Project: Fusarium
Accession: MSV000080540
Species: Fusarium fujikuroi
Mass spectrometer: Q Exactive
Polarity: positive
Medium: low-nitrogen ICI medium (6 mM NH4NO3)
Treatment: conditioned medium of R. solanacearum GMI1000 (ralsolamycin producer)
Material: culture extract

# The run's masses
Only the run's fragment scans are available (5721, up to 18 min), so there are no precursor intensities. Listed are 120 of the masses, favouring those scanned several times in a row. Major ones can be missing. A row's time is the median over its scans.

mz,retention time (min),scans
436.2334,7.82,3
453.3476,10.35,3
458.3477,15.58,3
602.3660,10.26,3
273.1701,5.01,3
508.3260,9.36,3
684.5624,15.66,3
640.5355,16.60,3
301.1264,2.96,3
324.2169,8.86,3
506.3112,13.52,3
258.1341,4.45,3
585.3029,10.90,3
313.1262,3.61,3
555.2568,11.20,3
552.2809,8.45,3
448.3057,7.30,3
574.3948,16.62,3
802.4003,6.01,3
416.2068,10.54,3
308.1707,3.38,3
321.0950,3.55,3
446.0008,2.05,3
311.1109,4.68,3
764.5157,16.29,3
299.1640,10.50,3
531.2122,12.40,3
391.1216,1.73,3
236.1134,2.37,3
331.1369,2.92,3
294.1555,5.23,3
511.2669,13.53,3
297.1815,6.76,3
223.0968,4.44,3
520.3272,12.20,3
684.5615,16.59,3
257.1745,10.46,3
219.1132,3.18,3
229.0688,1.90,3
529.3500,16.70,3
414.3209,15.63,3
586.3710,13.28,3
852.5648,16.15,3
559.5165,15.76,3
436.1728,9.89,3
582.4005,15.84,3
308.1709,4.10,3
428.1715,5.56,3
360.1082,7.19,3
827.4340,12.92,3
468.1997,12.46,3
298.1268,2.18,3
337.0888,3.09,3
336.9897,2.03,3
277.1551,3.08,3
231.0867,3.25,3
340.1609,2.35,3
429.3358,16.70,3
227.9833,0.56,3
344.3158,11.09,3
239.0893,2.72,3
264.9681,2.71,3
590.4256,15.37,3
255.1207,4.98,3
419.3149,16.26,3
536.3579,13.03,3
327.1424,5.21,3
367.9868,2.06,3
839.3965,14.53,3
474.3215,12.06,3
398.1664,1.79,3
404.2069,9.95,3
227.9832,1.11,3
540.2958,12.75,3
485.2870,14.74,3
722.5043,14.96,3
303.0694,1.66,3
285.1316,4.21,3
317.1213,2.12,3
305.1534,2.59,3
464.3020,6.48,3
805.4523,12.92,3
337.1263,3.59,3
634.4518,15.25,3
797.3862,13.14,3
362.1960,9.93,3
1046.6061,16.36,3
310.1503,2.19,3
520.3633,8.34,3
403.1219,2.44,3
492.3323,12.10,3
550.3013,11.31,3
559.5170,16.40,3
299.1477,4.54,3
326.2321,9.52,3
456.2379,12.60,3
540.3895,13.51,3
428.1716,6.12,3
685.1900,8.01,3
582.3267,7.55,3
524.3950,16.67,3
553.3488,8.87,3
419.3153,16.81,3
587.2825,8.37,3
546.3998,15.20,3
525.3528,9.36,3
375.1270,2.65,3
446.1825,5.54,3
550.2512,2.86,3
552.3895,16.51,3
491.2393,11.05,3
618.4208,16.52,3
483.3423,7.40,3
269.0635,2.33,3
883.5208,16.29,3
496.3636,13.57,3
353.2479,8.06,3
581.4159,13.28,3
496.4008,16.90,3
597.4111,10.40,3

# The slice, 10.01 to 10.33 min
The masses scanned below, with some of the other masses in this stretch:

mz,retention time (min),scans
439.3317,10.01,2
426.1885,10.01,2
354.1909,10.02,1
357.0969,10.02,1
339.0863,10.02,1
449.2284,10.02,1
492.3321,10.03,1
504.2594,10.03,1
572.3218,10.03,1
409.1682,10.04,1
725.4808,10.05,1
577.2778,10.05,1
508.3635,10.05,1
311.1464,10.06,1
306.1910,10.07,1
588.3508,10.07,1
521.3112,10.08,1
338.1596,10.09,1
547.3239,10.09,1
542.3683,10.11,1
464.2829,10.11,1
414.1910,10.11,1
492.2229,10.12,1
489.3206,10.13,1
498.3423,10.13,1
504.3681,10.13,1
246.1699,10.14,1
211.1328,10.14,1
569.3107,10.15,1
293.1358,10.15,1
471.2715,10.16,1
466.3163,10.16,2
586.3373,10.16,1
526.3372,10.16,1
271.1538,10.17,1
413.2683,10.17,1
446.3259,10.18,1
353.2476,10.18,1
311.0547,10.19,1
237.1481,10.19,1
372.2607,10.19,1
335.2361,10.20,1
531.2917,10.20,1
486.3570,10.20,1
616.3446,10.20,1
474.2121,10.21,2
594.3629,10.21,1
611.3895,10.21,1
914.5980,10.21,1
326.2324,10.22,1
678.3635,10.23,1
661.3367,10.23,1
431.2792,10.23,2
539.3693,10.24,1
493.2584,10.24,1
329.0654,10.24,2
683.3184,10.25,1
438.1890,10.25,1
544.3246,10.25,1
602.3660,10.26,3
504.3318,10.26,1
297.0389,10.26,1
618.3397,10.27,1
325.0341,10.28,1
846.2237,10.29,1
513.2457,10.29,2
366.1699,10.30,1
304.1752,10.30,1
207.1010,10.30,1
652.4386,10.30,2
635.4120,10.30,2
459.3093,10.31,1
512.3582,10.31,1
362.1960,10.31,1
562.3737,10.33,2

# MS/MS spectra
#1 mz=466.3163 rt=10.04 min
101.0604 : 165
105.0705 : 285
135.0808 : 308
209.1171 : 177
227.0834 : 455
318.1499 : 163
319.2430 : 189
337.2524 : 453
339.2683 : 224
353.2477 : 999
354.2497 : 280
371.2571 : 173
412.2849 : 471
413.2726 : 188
glycocholic acid, CC(CCC(=O)NCC(=O)O)C1CCC2C3C(O)CC4CC(O)CCC4(C)C3CC(O)C12C or a close isomer (C26H43NO6, [M+H]+).
Chance of each structure for C26H43NO6 [M+H]+:
glycocholic acid, CC(CCC(=O)NCC(=O)O)C1CCC2C3C(O)CC4CC(O)CCC4(C)C3CC(O)C12C, p=27%
CC(CCC(=O)NCC(=O)O)C1CCC2C3(O)CCC4CC(O)CCC4(C)C3CC(O)C12C, p=10%
CC(CCC(=O)O)C1CCC2C3C(O)CC4CC(OC(=O)CN)CCC4(C)C3CC(O)C12C, p=7%
glycohyocholic acid, CC(CCC(=O)NCC(=O)O)C1CCC2C3C(O)C(O)C4CC(O)CCC4(C)C3CCC12C, p=6%
CC(CCC(=O)NCC(=O)O)C1CCC2C3CC(O)C4CC(O)CCC4(C)C3CC(O)C12C, p=5%
not listed, p=45%
Peak formulas, by exact mass:
101.0604: C5H9O2+
105.0705: C8H9+
135.0808: C9H11O+
209.1171: C12H17O3+
319.2430: C24H31+
337.2524: C24H33O+
339.2683: C24H35O+
353.2477: C24H33O2+
412.2849: C26H38NO3+

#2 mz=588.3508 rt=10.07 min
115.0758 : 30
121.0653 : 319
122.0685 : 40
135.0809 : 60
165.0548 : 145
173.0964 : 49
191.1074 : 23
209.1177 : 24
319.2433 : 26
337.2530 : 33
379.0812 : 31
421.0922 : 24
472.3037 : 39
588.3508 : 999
The ion is C31H51NNaO8+. Another ion of the same compound would help confirm this.
Peak formulas, by exact mass:
115.0758: C6H11O2+
121.0653: C8H9O+
135.0809: C9H11O+
165.0548: C9H9O3+
173.0964: C12H13O+
191.1074: C12H15O2+
209.1177: C12H17O3+
319.2433: C24H31+
337.2530: C24H33O+
472.3037: C26H43NNaO5+
588.3508: C31H51NNaO8+ (precursor)

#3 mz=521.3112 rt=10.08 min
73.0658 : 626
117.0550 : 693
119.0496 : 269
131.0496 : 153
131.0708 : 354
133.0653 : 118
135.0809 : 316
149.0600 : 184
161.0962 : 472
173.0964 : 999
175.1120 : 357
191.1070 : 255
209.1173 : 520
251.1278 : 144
Ranked ion formulas (unconfirmed): C29H45O8+ 0.83. If C29H45O8+: fragments: 251.1278 C14H19O4+, 209.1173 C12H17O3+, 191.1070 C12H15O2+, 175.1120 C12H15O+, 173.0964 C12H13O+, 161.0962 C11H13O+, 149.0600 C9H9O2+, 135.0809 C9H11O+, 133.0653 C9H9O+, 131.0708 C6H11O3+, 131.0496 C9H7O+, 119.0496 C8H7O+, 117.0550 C5H9O3+, 73.0658 C4H9O+.

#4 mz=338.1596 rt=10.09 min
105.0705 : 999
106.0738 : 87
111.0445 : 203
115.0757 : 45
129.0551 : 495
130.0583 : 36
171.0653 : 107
Likely formula C17H20O6 ([M+NH4]+, ion C17H24NO6+).
Peak formulas, by exact mass:
105.0705: C8H9+
111.0445: C6H7O2+
115.0757: C6H11O2+
129.0551: C6H9O3+
171.0653: C8H11O4+

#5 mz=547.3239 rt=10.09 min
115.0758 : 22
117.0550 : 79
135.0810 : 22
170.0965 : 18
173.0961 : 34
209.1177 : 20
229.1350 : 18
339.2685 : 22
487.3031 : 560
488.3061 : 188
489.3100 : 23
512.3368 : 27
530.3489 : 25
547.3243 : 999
Likely formula C29H48O8 ([M+Na]+, ion C29H48NaO8+).
Peak formulas, by exact mass:
117.0550: C5H9O3+
173.0961: C12H13O+
487.3031: C27H44NaO6+
547.3243: C29H48NaO8+ (precursor)

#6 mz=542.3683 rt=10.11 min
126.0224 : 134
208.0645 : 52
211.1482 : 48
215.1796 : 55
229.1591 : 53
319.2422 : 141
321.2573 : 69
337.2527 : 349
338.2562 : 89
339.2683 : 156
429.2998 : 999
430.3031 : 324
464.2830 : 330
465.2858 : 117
Appears at about the same time as scan 5, and the two masses fit one molecule, C29H48O8, as [M+Na]+ there and [M+NH4]+ here. So this ion is probably C29H52NO8+.

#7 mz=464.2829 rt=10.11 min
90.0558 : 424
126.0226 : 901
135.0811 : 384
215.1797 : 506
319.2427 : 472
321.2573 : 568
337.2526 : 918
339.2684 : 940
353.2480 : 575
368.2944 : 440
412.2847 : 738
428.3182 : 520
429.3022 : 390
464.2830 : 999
[M+H-2H2O]+ of C26H45NO6S; best candidate, uncertain: Taurodeoxycholic acid, CC(CCC(=O)NCCS(=O)(=O)O)C1CCC2C3CCC4CC(O)CCC4(C)C3CC(O)C12C. Class: Steroids and steroid derivatives.
Chance of each structure:
Taurodeoxycholic acid, CC(CCC(=O)NCCS(=O)(=O)O)C1CCC2C3CCC4CC(O)CCC4(C)C3CC(O)C12C as [M+H-2H2O]+, p=61%
CC(CCC(=O)NCCS(=O)(=O)O)C1CCC2C3CCC4CC(=O)CCC4(C)C3CCC12C as [M+H-H2O]+ (in silico), p=3%
not listed, p=36%
Peak formulas, by exact mass:
90.0558: C3H8NO2+
126.0226: C2H8NO3S+
135.0811: C9H11O+
215.1797: C16H23+
319.2427: C24H31+
321.2573: C24H33+
337.2526: C24H33O+
339.2684: C24H35O+
353.2480: C24H33O2+
368.2944: C25H38NO+
412.2847: C26H38NO3+
464.2830: C26H42NO4S+ (precursor)

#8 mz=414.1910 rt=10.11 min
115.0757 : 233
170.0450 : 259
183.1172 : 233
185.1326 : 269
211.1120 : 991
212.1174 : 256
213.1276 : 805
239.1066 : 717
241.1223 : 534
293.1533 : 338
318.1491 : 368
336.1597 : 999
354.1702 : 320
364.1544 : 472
Likely formula C23H27NO6 ([M+H]+, ion C23H28NO6+).
Peak formulas, by exact mass:
115.0757: C6H11O2+
170.0450: C7H8NO4+
183.1172: C14H15+
185.1326: C14H17+
211.1120: C15H15O+
213.1276: C15H17O+
239.1066: C16H15O2+
241.1223: C16H17O2+
293.1533: C20H21O2+
318.1491: C21H20NO2+
336.1597: C21H22NO3+
354.1702: C21H24NO4+
364.1544: C22H22NO4+

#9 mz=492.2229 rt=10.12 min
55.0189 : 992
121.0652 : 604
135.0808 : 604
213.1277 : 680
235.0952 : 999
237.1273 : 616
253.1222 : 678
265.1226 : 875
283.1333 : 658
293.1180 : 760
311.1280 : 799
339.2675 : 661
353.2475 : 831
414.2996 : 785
Ion formula probably C25H34NO9+. Another ion of the same compound would help confirm this.
Peak formulas, by exact mass:
55.0189: C3H3O+
121.0652: C8H9O+
135.0808: C9H11O+
213.1277: C15H17O+
237.1273: C17H17O+
253.1222: C17H17O2+
265.1226: C18H17O2+
283.1333: C18H19O3+
311.1280: C19H19O4+

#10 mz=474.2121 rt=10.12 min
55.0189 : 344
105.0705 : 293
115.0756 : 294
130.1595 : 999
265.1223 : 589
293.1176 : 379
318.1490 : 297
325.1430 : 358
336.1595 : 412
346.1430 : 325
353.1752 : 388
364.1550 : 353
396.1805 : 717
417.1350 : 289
Likely formula C25H31NO8 ([M+H]+, ion C25H32NO8+).
Peak formulas, by exact mass:
55.0189: C3H3O+
105.0705: C8H9+
115.0756: C6H11O2+
130.1595: C8H20N+
265.1223: C18H17O2+
293.1176: C19H17O3+
325.1430: C20H21O4+
336.1595: C21H22NO3+
346.1430: C22H20NO3+
353.1752: C22H25O4+
364.1550: C22H22NO4+
396.1805: C23H26NO5+

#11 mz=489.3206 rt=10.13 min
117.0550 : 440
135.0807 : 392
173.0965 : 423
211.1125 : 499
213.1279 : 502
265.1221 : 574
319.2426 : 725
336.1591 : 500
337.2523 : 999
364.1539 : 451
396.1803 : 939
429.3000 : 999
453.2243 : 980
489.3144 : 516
Ion formula probably C29H45O6+.
Peak formulas, by exact mass:
117.0550: C5H9O3+
135.0807: C9H11O+
173.0965: C12H13O+
211.1125: C15H15O+
213.1279: C15H17O+
265.1221: C18H17O2+
336.1591: C18H24O6+•
337.2523: C24H33O+
429.3000: C27H41O4+

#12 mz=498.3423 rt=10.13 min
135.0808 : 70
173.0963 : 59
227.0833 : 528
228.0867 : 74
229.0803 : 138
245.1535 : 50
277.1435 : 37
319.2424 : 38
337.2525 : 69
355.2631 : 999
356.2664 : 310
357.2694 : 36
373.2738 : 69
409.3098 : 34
Ion formula probably C27H48NO7+. The call may need more than this one scan.
Chance of each structure for C27H44O7 [M+NH4]+:
Ecdysterone, CC(C)(O)CCC(O)C(C)(O)C1CCC2(O)C3=CC(=O)C4CC(O)C(O)CC4(C)C3CCC12C, p=15%
not listed, p=85%
Peak formulas, by exact mass:
135.0808: C9H11O+
173.0963: C12H13O+
245.1535: C16H21O2+
337.2525: C24H33O+
355.2631: C24H35O2+
373.2738: C24H37O3+

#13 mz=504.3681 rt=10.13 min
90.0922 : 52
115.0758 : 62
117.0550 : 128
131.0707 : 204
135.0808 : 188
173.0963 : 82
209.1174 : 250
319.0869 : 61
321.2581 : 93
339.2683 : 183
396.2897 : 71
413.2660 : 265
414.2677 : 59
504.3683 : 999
Ion formula probably C30H50NO5+.
Peak formulas, by exact mass:
90.0922: C4H12NO+
115.0758: C6H11O2+
117.0550: C5H9O3+
131.0707: C6H11O3+
135.0808: C9H11O+
173.0963: C12H13O+
209.1174: C12H17O3+
339.2683: C24H35O+
396.2897: C23H40O5+•
504.3683: C30H50NO5+ (precursor)

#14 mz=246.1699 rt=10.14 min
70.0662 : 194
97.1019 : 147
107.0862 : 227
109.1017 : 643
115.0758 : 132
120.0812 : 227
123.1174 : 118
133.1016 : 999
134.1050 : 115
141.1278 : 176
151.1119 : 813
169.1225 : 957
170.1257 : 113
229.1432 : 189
The ion is C12H24NO4+.
Peak formulas, by exact mass:
97.1019: C7H13+
107.0862: C8H11+
109.1017: C8H13+
115.0758: C6H11O2+
123.1174: C9H15+
133.1016: C10H13+
141.1278: C9H17O+
151.1119: C10H15O+
169.1225: C10H17O2+
229.1432: C12H21O4+

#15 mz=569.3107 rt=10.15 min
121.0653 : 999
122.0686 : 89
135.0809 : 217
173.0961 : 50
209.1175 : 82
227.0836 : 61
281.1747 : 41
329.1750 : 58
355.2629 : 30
Ion formula probably C33H45O8+.
Peak formulas, by exact mass:
121.0653: C8H9O+
135.0809: C9H11O+
173.0961: C12H13O+
209.1175: C12H17O3+
281.1747: C16H25O4+
329.1750: C20H25O4+

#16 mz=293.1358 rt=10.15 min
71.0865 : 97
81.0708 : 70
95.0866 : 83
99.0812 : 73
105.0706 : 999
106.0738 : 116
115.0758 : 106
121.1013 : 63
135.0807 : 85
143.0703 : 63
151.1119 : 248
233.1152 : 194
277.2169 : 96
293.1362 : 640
Likely formula C14H22O5 ([M+Na]+, ion C14H22NaO5+).
Peak formulas, by exact mass:
71.0865: C5H11+
81.0708: C6H9+
95.0866: C7H11+
99.0812: C6H11O+
105.0706: C8H9+
115.0758: C6H11O2+
121.1013: C9H13+
135.0807: C9H11O+
143.0703: C7H11O3+
151.1119: C10H15O+
233.1152: C12H18NaO3+
293.1362: C14H22NaO5+ (precursor)

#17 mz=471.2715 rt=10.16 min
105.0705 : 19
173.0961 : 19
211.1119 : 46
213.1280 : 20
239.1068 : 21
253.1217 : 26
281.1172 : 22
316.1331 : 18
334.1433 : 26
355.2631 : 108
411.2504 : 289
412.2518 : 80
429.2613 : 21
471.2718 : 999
Likely formula C26H40O6 ([M+Na]+, ion C26H40NaO6+).
Peak formulas, by exact mass:
105.0705: C8H9+
173.0961: C12H13O+
211.1119: C15H15O+
213.1280: C15H17O+
239.1068: C16H15O2+
253.1217: C15H18NaO2+
411.2504: C24H36NaO4+
429.2613: C24H38NaO5+
471.2718: C26H40NaO6+ (precursor)

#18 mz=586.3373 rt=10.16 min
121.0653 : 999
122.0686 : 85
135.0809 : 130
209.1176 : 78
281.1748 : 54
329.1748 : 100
Fragments with one fitting formula: 135.0809 C9H11O+, 121.0653 C8H9O+.

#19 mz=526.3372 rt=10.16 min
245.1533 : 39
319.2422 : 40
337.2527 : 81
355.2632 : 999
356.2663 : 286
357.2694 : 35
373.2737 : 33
The ion is C28H48NO8+. Much of the strong signal is not assigned to this ion.

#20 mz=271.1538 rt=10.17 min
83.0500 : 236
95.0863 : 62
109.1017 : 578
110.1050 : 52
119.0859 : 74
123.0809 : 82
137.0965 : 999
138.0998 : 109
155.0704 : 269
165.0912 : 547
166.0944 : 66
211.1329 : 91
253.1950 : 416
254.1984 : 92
Appears at about the same time as scan 16, and together they fit one molecule, C14H22O5, as [M+Na]+ there and [M+H]+ here. So this ion is probably C14H23O5+.
Peak formulas, by exact mass:
83.0500: C5H7O+
95.0863: C7H11+
109.1017: C8H13+
119.0859: C9H11+
123.0809: C8H11O+
137.0965: C9H13O+
155.0704: C8H11O3+
165.0912: C10H13O2+
211.1329: C12H19O3+

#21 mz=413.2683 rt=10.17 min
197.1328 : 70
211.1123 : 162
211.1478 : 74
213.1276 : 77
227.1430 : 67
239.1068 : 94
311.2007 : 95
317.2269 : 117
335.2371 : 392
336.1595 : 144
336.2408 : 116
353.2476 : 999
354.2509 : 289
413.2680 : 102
Comes out with scan 17, and together they fit one molecule, C26H40O6, as [M+Na]+ there and [M+H-2H2O]+ here. Going by this scan only: Tentatively CC(=O)OC1CCC2(C)C(CCC3C2CC(=O)C2(C)C3CC3CC(C)=CC(=O)C32)C1 or a related isomer (C26H36O4, [M+H]+). Class: Steroids and steroid derivatives.
Chance of each structure for C26H36O4 [M+H]+:
CC(=O)OC1CCC2(C)C(CCC3C2CC(=O)C2(C)C3CC3CC(C)=CC(=O)C32)C1, p=27%
not listed, p=73%
Peak formulas, by exact mass:
197.1328: C15H17+
211.1123: C15H15O+
211.1478: C16H19+
213.1276: C15H17O+
227.1430: C16H19O+
239.1068: C16H15O2+
311.2007: C21H27O2+
317.2269: C24H29+
335.2371: C24H31O+
353.2476: C24H33O2+
413.2680: C26H37O4+ (precursor)

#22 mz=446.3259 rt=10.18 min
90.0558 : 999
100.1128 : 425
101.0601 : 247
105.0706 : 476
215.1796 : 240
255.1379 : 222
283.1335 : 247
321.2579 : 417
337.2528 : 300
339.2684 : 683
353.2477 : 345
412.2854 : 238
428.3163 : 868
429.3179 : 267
The ion is C27H44NO4+. Class: Steroids and steroid derivatives.
Peak formulas, by exact mass:
90.0558: C3H8NO2+
100.1128: C6H14N+
101.0601: C5H9O2+
105.0706: C8H9+
215.1796: C16H23+
321.2579: C24H33+
337.2528: C24H33O+
339.2684: C24H35O+
353.2477: C24H33O2+
412.2854: C26H38NO3+
428.3163: C27H42NO3+

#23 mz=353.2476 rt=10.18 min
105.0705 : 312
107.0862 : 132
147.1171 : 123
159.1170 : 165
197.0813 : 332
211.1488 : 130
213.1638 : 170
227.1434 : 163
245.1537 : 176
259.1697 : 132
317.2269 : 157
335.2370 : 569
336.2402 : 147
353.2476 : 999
The ion is C24H33O2+. Possibly formed in the source.
Peak formulas, by exact mass:
105.0705: C8H9+
107.0862: C8H11+
147.1171: C11H15+
159.1170: C12H15+
211.1488: C16H19+
213.1638: C16H21+
227.1434: C16H19O+
245.1537: C16H21O2+
259.1697: C17H23O2+
317.2269: C24H29+
335.2370: C24H31O+
353.2476: C24H33O2+ (precursor)

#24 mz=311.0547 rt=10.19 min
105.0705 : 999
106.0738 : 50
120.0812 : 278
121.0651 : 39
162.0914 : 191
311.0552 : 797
Fragments with one fitting formula: 120.0812 C8H10N+, 105.0705 C8H9+. Commonly read as 120.0812 (phenylalanine immonium), though other structures fit.

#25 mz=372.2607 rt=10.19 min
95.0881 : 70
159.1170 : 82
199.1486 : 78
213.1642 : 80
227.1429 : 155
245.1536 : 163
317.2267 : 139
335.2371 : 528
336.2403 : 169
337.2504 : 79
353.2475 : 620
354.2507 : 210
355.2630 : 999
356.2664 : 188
The ion is C24H35O3+. What was isolated is the M+1 isotope of that ion.

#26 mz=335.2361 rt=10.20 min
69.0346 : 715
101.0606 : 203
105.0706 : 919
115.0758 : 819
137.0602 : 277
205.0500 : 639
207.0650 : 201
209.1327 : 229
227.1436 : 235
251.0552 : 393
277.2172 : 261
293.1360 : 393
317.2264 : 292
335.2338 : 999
Precursor loses H2O to 317.2264. Fragments with one fitting formula: 115.0758 C6H11O2+, 105.0706 C8H9+, 101.0606 C5H9O2+.

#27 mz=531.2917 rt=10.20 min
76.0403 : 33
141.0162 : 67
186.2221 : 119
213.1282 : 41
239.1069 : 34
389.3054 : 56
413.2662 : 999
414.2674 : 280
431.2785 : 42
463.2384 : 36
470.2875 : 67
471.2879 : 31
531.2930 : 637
Likely formula C28H44O8 ([M+Na]+, ion C28H44NaO8+). Class: Steroids and steroid derivatives.
Peak formulas, by exact mass:
141.0162: C4H6NaO4+
213.1282: C15H17O+
413.2662: C24H38NaO4+
531.2930: C28H44NaO8+ (precursor)

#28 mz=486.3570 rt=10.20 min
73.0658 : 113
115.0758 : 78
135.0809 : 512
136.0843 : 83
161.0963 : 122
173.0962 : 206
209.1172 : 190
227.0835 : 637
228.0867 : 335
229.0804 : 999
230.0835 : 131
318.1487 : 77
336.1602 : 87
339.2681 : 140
Fragments with one fitting formula: 135.0809 C9H11O+, 115.0758 C6H11O2+, 73.0658 C4H9O+.

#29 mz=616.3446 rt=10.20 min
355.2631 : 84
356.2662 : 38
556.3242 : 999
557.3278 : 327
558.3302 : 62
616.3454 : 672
Ion formula probably C32H51NNaO9+.
Peak formulas, by exact mass:
556.3242: C30H47NNaO7+
616.3454: C32H51NNaO9+ (precursor)

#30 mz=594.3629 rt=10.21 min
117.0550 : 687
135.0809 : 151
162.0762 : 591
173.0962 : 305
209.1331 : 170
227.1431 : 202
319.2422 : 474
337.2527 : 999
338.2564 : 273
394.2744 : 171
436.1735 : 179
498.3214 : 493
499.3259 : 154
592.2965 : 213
Ion formula probably C32H52NO9+. Class: Steroids and steroid derivatives.
Peak formulas, by exact mass:
117.0550: C5H9O3+
135.0809: C9H11O+
162.0762: C6H12NO4+
173.0962: C12H13O+
209.1331: C16H17+
227.1431: C16H19O+
319.2422: C24H31+
337.2527: C24H33O+
394.2744: C23H38O5+•
436.1735: C22H28O9+•
498.3214: C30H44NO5+

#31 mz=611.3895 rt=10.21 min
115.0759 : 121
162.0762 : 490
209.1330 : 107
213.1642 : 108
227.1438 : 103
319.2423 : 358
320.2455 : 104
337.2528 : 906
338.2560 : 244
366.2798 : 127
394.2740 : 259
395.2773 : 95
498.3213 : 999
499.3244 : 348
Likely formula C32H51NO9 ([M+NH4]+, ion C32H55N2O9+). Class: Steroids and steroid derivatives.
Peak formulas, by exact mass:
115.0759: C6H11O2+
162.0762: C6H12NO4+
209.1330: C16H17+
213.1642: C16H21+
227.1438: C16H19O+
319.2423: C24H31+
394.2740: C23H38O5+•
498.3213: C30H44NO5+

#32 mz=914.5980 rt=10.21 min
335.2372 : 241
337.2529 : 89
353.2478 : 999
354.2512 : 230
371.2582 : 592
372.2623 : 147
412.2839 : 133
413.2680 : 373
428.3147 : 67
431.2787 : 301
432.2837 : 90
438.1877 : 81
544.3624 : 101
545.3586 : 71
Likely formula C52H80O12 ([M+NH4]+, ion C52H84NO12+).
Chance of each structure:
CC(=O)OC1CC2C(CCC3CC4(CCC32C)OOC2(CCC3(C)C(CCC5C3CC(OC(C)=O)C3(C)C(C(C)CCC(=O)O)CCC53)C2)OO4)C2CCC(C(C)CCC(=O)O)C12C as [M+NH4]+, p=29%
COC1CC2CCC(C)C(OC)(CC(=O)N3CCCCC3C(=O)OC(C(C)CC3CCC(O)C(OC)C3)CC(=O)C(C)C=C(C)C(O)C(OC)C(=O)C(C)CC(C)C=CC=CC=C1C)O2 as [M+H]+, p=7%
COC1CC2CCC(C)C(OC)(CC(=O)N3CCCCC3C(=O)OC(C(C)CC3CCC(O)C(OC)C3)CC(=O)C(C)=CC(C)C(O)C(OC)C(=O)C(C)CC(C)C=CC=CC=C1C)O2 as [M+H]+, p=3%
COC1CC2CCC(C)C(O)(O2)C(C)C(=O)N2CCCCC2C(=O)OC(C(C)CC2CCC(O)C(OC)C2)CC(=O)C(C)C=C(C)C(O)C(OC)C(=O)C(C)CC(C)C=CC=CC=C1C as [M+H]+, p=3%
not listed, p=58%
Peak formulas, by exact mass:
335.2372: C24H31O+
337.2529: C24H33O+
353.2478: C24H33O2+
371.2582: C24H35O3+
412.2839: C26H38NO3+
413.2680: C26H37O4+
431.2787: C26H39O5+
438.1877: C32H24NO+

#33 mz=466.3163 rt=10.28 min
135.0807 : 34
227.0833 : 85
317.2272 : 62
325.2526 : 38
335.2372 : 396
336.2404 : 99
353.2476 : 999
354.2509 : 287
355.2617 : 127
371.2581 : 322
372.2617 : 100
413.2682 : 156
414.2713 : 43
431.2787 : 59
Likely formula C26H40O6 ([M+NH4]+, ion C26H44NO6+). Class: Steroids and steroid derivatives.
Peak formulas, by exact mass:
317.2272: C24H29+
335.2372: C24H31O+
353.2476: C24H33O2+
371.2581: C24H35O3+
413.2682: C26H37O4+
431.2787: C26H39O5+

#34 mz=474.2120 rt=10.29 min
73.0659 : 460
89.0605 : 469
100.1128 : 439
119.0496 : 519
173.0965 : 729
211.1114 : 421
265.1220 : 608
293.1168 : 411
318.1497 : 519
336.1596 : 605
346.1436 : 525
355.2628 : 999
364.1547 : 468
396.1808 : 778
Ion formula probably C25H32NO8+.
Peak formulas, by exact mass:
73.0659: C4H9O+
89.0605: C4H9O2+
100.1128: C6H14N+
119.0496: C8H7O+
173.0965: C12H13O+
211.1114: C15H15O+
265.1220: C18H17O2+
293.1168: C19H17O3+
336.1596: C21H22NO3+
346.1436: C22H20NO3+
364.1547: C22H22NO4+
396.1808: C23H26NO5+

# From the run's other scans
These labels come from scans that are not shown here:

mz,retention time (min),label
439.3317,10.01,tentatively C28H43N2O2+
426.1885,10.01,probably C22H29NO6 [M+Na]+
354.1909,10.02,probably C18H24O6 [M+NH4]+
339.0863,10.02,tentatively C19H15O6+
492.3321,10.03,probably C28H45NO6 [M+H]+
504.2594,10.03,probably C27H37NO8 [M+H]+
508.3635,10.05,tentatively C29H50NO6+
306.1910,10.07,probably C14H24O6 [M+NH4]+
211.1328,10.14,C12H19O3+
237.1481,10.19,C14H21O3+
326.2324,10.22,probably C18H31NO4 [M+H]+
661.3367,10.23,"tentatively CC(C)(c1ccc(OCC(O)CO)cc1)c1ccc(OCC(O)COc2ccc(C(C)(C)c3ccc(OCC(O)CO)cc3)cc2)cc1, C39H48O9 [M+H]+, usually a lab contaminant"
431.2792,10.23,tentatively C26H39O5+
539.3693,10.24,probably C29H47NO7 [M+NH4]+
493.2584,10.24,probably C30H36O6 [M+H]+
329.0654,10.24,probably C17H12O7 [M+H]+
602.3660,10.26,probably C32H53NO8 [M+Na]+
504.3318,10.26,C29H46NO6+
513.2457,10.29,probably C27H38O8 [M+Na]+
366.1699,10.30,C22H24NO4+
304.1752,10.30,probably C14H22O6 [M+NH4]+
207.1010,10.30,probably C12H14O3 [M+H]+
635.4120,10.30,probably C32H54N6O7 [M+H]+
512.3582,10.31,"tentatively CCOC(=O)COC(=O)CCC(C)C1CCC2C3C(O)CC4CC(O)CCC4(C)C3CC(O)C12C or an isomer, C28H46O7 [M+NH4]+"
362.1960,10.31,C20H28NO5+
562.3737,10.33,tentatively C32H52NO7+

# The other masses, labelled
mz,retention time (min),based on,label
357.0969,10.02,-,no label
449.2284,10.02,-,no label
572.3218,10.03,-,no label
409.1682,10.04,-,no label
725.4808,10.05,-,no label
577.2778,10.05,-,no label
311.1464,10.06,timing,probably [M+Na]+ of the molecule that gives 306.1910 (C14H24O6)
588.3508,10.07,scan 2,probably C31H51NNaO8+
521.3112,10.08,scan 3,no label
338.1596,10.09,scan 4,probably C17H20O6 [M+NH4]+
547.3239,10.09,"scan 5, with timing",probably [M+Na]+ of the molecule that gives 542.3683 (C29H48O8)
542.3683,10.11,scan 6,probably C29H48O8 [M+NH4]+ (the spectrum may be mixed)
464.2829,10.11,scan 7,"tentatively Taurodeoxycholic acid, C26H45NO6S [M+H-2H2O]+"
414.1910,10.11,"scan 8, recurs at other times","probably C23H27NO6 [M+H]+ (perhaps background, or a peak's tail)"
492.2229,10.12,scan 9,tentatively C25H34NO9+
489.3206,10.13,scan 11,tentatively C29H45O6+
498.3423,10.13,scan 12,tentatively C27H48NO7+
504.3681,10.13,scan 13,tentatively C30H50NO5+
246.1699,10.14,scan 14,C12H24NO4+
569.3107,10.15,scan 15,tentatively C33H45O8+
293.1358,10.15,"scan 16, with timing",probably [M+Na]+ of the molecule that gives 271.1538 (C14H22O5)
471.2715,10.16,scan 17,probably C26H40O6 [M+Na]+
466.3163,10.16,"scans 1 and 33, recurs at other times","glycocholic acid or an isomer, C26H43NO6 [M+H]+ (perhaps background, or a peak's tail)"
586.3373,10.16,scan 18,no label
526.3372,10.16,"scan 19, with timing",probably [M+NH4]+ of the molecule that gives 531.2917 (C28H44O8)
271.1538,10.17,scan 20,probably C14H22O5 [M+H]+
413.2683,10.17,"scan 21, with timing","tentatively CC(=O)OC1CCC2(C)C(CCC3C2CC(=O)C2(C)C3CC3CC(C)=CC(=O)C32)C1 or an isomer, C26H36O4 [M+H]+, though it may just be [M+H-2H2O]+ of the molecule that gives 471.2715 (C26H40O6)"
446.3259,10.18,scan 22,C27H44NO4+
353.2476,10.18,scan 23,C24H33O2+
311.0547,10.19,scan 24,no label
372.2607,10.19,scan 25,perhaps an isotope peak of C24H35O3+
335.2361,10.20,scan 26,no label
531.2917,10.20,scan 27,probably C28H44O8 [M+Na]+
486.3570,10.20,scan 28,no label
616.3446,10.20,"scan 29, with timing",probably [M+Na]+ of the molecule that gives 611.3895 (C32H51NO9)
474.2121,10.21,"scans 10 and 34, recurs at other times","probably C25H31NO8 [M+H]+ (perhaps background, or a peak's tail)"
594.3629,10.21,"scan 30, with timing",probably [M+H]+ of the molecule that gives 611.3895 (C32H51NO9)
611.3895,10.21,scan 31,probably C32H51NO9 [M+NH4]+
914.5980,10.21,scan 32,probably C52H80O12 [M+NH4]+
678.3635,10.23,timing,"probably [M+NH4]+ of the molecule that gives 661.3367 (C39H48O9), usually a lab contaminant"
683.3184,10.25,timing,"probably [M+Na]+ of the molecule that gives 661.3367 (C39H48O9), usually a lab contaminant"
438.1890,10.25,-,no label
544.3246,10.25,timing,probably [M+Na]+ of the molecule that gives 539.3693 (C29H47NO7)
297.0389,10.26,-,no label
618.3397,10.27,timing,probably [M+K]+ of the molecule that gives 602.3660 (C32H53NO8)
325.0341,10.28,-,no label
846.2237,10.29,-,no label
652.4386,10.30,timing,probably [M+NH4]+ of the molecule that gives 635.4120 (C32H54N6O7)
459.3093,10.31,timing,probably [M+H-2H2O]+ of the molecule that gives 512.3582 (C28H46O7)

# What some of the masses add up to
- At 10.07 min, 2 masses probably come from one molecule, C14H24O6: 306.1910 [M+NH4]+ and 311.1464 [M+Na]+.
- At 10.11 min, 2 masses probably come from one molecule, C29H48O8: 542.3683 [M+NH4]+ and 547.3239 [M+Na]+.
- At 10.17 min, 2 masses probably come from one molecule, C14H22O5: 271.1538 [M+H]+ and 293.1358 [M+Na]+.
- At 10.20 min, 2 masses probably come from one molecule, C28H44O8: 531.2917 [M+Na]+ and 526.3372 [M+NH4]+.
- At 10.21 min, 3 masses probably come from one molecule, C32H51NO9: 611.3895 [M+NH4]+, 594.3629 [M+H]+ and 616.3446 [M+Na]+.
- At 10.23 min, 3 masses probably come from one molecule, tentatively CC(C)(c1ccc(OCC(O)CO)cc1)c1ccc(OCC(O)COc2ccc(C(C)(C)c3ccc(OCC(O)CO)cc3)cc2)cc1 (C39H48O9), usually a lab contaminant: 661.3367 [M+H]+, 683.3184 [M+Na]+ and 678.3635 [M+NH4]+.
- At 10.24 min, 2 masses probably come from one molecule, C29H47NO7: 539.3693 [M+NH4]+ and 544.3246 [M+Na]+.
- At 10.26 min, 2 masses probably come from one molecule, C32H53NO8: 602.3660 [M+Na]+ and 618.3397 [M+K]+.
- At 10.30 min, 2 masses probably come from one molecule, C32H54N6O7: 635.4120 [M+H]+ and 652.4386 [M+NH4]+.
- At 10.31 min, 2 masses probably come from one molecule, tentatively CCOC(=O)COC(=O)CCC(C)C1CCC2C3C(O)CC4CC(O)CCC4(C)C3CC(O)C12C or an isomer (C28H46O7): 512.3582 [M+NH4]+ and 459.3093 [M+H-2H2O]+.